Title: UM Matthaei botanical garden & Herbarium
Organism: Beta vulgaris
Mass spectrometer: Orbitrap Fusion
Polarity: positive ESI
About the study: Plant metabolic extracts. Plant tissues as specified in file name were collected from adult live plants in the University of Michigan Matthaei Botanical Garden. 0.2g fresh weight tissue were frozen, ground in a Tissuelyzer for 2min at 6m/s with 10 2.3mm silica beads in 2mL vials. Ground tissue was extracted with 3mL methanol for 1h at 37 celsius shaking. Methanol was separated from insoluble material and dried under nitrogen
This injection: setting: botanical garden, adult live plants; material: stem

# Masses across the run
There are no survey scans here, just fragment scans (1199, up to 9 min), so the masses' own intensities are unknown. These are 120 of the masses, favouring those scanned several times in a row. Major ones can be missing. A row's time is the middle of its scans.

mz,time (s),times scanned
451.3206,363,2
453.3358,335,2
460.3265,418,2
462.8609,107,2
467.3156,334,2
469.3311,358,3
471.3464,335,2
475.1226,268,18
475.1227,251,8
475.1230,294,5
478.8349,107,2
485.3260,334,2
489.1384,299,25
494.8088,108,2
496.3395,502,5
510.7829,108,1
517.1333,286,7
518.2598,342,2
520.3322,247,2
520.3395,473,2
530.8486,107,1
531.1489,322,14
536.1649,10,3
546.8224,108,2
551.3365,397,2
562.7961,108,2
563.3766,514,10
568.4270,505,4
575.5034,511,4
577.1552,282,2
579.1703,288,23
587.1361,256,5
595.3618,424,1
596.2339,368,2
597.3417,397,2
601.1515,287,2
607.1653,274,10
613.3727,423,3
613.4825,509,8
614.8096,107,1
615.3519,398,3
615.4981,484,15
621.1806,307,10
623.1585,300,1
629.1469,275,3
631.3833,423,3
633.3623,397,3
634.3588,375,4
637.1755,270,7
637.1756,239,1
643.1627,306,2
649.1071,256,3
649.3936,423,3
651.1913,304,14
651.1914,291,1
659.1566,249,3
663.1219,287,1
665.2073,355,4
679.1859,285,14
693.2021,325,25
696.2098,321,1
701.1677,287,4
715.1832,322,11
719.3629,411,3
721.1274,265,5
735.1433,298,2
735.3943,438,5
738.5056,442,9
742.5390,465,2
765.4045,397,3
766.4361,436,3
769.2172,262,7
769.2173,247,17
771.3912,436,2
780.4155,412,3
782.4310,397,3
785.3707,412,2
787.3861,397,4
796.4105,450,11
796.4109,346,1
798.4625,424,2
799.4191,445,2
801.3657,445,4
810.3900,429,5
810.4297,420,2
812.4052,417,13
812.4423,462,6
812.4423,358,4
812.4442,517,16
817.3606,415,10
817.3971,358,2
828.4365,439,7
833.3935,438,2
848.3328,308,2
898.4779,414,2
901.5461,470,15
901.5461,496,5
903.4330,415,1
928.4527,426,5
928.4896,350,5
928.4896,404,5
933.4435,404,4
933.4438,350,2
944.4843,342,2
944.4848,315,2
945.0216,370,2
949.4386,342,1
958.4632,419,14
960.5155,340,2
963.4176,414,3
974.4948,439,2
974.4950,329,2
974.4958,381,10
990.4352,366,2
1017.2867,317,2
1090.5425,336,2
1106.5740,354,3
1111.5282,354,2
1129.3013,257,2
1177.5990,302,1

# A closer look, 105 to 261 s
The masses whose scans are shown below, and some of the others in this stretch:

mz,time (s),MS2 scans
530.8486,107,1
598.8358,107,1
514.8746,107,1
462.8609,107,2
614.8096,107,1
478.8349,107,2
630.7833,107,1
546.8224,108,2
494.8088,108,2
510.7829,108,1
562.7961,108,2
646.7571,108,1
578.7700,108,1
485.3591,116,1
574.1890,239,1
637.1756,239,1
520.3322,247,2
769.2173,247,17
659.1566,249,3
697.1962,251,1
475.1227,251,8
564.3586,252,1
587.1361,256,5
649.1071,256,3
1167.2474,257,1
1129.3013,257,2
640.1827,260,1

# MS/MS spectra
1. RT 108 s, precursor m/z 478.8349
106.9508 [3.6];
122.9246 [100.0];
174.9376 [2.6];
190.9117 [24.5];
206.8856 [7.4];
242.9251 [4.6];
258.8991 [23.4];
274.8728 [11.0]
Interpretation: Likely inorganic or metal-containing ion.

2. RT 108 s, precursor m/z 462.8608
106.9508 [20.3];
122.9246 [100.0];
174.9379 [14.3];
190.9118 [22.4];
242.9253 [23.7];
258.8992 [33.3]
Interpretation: Likely inorganic or metal-containing ion.

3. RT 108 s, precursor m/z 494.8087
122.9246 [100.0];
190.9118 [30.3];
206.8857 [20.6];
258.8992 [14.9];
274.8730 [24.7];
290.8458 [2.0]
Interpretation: Likely inorganic or metal-containing ion.

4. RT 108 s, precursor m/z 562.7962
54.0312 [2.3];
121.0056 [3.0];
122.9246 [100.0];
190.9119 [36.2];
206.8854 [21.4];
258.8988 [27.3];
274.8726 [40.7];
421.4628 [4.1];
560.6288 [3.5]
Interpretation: Likely inorganic or metal-containing ion.

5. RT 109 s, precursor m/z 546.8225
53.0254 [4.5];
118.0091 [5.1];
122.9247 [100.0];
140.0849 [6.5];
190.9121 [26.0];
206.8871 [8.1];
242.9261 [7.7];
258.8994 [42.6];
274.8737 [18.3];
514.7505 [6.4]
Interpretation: Likely inorganic or metal-containing ion.

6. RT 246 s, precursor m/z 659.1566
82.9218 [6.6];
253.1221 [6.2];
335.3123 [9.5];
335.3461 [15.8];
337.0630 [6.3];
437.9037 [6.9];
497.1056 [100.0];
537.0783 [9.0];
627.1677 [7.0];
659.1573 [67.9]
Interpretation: Tentative composition C29H32NaO16+.
Peak formulas, by exact mass: 659.1573 precursor; 497.1056 C23H22NaO11+; 253.1221 C17H17O2+

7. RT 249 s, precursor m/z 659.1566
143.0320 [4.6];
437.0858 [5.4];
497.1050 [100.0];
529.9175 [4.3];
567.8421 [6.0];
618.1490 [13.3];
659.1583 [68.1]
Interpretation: Ion C29H32NaO16+, likely [M+Na]+ of C29H32O16; structure open.
Peak formulas, by exact mass: 659.1583 precursor; 497.1050 C23H22NaO11+; 143.0320 C4H8NaO4+

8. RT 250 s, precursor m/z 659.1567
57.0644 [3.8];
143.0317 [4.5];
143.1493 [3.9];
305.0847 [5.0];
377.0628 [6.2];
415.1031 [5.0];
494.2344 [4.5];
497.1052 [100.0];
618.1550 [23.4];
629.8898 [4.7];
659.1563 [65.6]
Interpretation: Ion C29H32NaO16+, likely [M+Na]+ of C29H32O16; structure open.
Peak formulas, by exact mass: 659.1563 precursor; 618.1550 C27H31NaO15+•; 497.1052 C23H22NaO11+; 415.1031 C21H19O9+; 377.0628 C19H14NaO7+; 305.0847 C10H18NaO9+; 143.0317 C4H8NaO4+

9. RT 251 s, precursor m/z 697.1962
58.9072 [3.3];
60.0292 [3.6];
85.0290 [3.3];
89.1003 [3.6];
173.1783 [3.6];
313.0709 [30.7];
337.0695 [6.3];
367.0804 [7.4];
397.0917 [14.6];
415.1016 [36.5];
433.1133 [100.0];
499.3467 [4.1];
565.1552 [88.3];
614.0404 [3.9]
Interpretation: Ion C31H37O18+, likely [M+H]+ of C31H36O18; structure open.
Peak formulas, by exact mass: 565.1552 C26H29O14+; 433.1133 C21H21O10+; 415.1016 C21H19O9+; 397.0917 C21H17O8+; 367.0804 C20H15O7+; 337.0695 C19H13O6+; 313.0709 C17H13O6+

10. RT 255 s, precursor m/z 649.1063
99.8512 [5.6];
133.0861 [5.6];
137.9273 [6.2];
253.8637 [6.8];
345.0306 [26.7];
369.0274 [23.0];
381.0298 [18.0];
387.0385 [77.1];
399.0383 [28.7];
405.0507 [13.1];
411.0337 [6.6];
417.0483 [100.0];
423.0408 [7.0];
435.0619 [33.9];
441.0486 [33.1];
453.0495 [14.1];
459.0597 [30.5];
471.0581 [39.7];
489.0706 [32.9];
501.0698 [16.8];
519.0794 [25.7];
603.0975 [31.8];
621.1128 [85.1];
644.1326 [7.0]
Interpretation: Losses from the precursor: CO to 621.1128. By mass alone: 133.0861 C6H13O3+. No confident formula. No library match.

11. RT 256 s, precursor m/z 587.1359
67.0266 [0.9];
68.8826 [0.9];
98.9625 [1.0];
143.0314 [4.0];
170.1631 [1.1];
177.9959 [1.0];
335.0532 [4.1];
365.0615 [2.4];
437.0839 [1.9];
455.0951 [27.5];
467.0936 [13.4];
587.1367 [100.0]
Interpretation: Ion C26H28NaO14+, likely [M+Na]+ of C26H28O14; structure open. Likely class: Flavonoids.
Peak formulas, by exact mass: 587.1367 precursor; 467.0936 C22H20NaO10+; 455.0951 C21H20NaO10+; 437.0839 C21H18NaO9+; 335.0532 C17H12NaO6+; 143.0314 C4H8NaO4+
Possible structures for C26H28O14 [M+Na]+ (probability): O=c1cc(-c2ccc(O)cc2)oc2c(C3OC(CO)C(O)C(O)C3OC3OC(CO)C(O)C3O)c(O)cc(O)c12: 0.28; O=c1cc(-c2ccc(O)cc2)oc2c(C3OC(CO)C(O)C(O)C3OC3OCC(O)C(O)C3O)c(O)cc(O)c12: 0.04; not listed: 0.68

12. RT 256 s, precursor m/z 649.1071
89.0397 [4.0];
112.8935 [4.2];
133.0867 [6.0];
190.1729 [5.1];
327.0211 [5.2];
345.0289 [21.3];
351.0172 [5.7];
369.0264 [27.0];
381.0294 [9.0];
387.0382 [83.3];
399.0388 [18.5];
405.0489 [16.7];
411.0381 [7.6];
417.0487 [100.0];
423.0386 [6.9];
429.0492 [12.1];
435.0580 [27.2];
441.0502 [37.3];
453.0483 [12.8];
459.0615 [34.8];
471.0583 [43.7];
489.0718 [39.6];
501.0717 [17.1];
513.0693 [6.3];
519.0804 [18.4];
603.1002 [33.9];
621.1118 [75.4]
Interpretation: Losses from the precursor: CO to 621.1118, CH2O2 to 603.1002. By mass alone: 133.0867 C6H13O3+. Formula candidates: C19H30NaO23+, score 0.13; C25H29O18S+, score 0.10. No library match.

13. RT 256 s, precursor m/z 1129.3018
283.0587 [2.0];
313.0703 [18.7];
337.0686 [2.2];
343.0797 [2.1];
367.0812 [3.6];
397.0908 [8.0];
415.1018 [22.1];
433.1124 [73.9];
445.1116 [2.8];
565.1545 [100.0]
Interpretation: Appears at about the same time as scan 11, and the two masses fit one molecule, C26H28O14, as [M+Na]+ there and [2M+H]+ here. That would make the ion C52H57O28+.
Peak formulas, by exact mass: 433.1124 C21H21O10+; 415.1018 C21H19O9+; 397.0908 C21H17O8+; 313.0703 C17H13O6+

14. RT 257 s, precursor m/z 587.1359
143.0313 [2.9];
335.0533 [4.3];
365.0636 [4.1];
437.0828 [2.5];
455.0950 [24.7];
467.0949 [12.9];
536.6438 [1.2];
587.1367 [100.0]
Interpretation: Ion C26H28NaO14+, likely [M+Na]+ of C26H28O14; structure open. Likely class: Flavonoids.
Peak formulas, by exact mass: 587.1367 precursor; 467.0949 C22H20NaO10+; 455.0950 C21H20NaO10+; 437.0828 C21H18NaO9+; 365.0636 C18H14NaO7+; 335.0533 C17H12NaO6+; 143.0313 C4H8NaO4+
Possible structures for C26H28O14 [M+Na]+ (probability): O=c1cc(-c2ccc(O)cc2)oc2c(C3OC(CO)C(O)C(O)C3OC3OC(CO)C(O)C3O)c(O)cc(O)c12: 0.28; O=c1cc(-c2ccc(O)cc2)oc2c(C3OC(CO)C(O)C(O)C3OC3OCC(O)C(O)C3O)c(O)cc(O)c12: 0.04; not listed: 0.68

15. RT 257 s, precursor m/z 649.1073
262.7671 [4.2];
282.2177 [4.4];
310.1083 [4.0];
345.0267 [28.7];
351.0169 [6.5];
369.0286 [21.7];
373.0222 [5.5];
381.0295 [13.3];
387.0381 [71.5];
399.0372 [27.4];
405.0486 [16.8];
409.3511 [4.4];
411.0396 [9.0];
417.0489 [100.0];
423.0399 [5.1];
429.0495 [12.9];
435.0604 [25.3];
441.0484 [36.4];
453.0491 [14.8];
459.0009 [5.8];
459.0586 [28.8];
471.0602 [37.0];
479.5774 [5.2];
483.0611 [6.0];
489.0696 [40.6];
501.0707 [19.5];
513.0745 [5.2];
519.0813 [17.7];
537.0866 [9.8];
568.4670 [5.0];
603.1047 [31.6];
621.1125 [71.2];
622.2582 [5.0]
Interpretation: Losses from the precursor: CO to 621.1125, CH2O2 to 603.1047. Formula candidates: C25H29O18S+, score 0.09. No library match.

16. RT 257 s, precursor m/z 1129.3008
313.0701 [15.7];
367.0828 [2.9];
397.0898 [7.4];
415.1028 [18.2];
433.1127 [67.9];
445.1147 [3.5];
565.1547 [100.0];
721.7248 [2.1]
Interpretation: Elutes with scan 11, and together they fit one molecule, C26H28O14, as [M+Na]+ there and [2M+H]+ here. That would make the ion C52H57O28+.
Peak formulas, by exact mass: 433.1127 C21H21O10+; 415.1028 C21H19O9+; 313.0701 C17H13O6+

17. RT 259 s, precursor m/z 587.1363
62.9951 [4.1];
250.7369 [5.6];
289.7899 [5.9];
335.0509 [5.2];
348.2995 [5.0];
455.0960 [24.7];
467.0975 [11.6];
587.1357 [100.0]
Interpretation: [M+Na]+ of C26H28O14; a weak lead is O=c1cc(-c2ccc(O)cc2)oc2c(C3OC(CO)C(O)C(O)C3OC3OC(CO)C(O)C3O)c(O)cc(O)c12 or something close to it. This ion alone may not settle the call.
Peak formulas, by exact mass: 587.1357 precursor; 455.0960 C21H20NaO10+

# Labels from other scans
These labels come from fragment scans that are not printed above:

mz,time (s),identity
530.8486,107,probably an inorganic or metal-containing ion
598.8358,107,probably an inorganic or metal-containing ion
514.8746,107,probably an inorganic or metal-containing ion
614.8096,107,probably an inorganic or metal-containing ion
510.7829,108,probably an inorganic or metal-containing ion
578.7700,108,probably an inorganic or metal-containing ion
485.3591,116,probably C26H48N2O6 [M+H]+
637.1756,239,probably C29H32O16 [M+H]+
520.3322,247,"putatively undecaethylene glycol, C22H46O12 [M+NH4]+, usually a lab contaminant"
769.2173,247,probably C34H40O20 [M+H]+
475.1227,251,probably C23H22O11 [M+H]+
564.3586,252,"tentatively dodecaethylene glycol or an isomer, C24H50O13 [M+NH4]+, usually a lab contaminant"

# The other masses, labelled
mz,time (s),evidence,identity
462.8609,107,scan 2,probably an inorganic or metal-containing ion
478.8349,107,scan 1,probably an inorganic or metal-containing ion
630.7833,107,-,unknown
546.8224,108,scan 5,probably an inorganic or metal-containing ion
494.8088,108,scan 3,probably an inorganic or metal-containing ion
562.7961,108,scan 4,probably an inorganic or metal-containing ion
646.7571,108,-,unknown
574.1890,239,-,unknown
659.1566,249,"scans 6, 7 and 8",probably C29H32O16 [M+Na]+
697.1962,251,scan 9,probably C31H36O18 [M+H]+
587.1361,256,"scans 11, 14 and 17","tentatively O=c1cc(-c2ccc(O)cc2)oc2c(C3OC(CO)C(O)C(O)C3OC3OC(CO)C(O)C3O)c(O)cc(O)c12 or an isomer, C26H28O14 [M+Na]+"
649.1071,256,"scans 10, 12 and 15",unknown
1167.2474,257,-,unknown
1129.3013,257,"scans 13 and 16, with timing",probably [2M+H]+ of the molecule that gives 587.1361 (C26H28O14)
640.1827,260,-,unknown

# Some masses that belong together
- At 256 s, 2 masses probably come from one molecule, tentatively O=c1cc(-c2ccc(O)cc2)oc2c(C3OC(CO)C(O)C(O)C3OC3OC(CO)C(O)C3O)c(O)cc(O)c12 or an isomer (C26H28O14): 587.1361 [M+Na]+ and 1129.3013 [2M+H]+.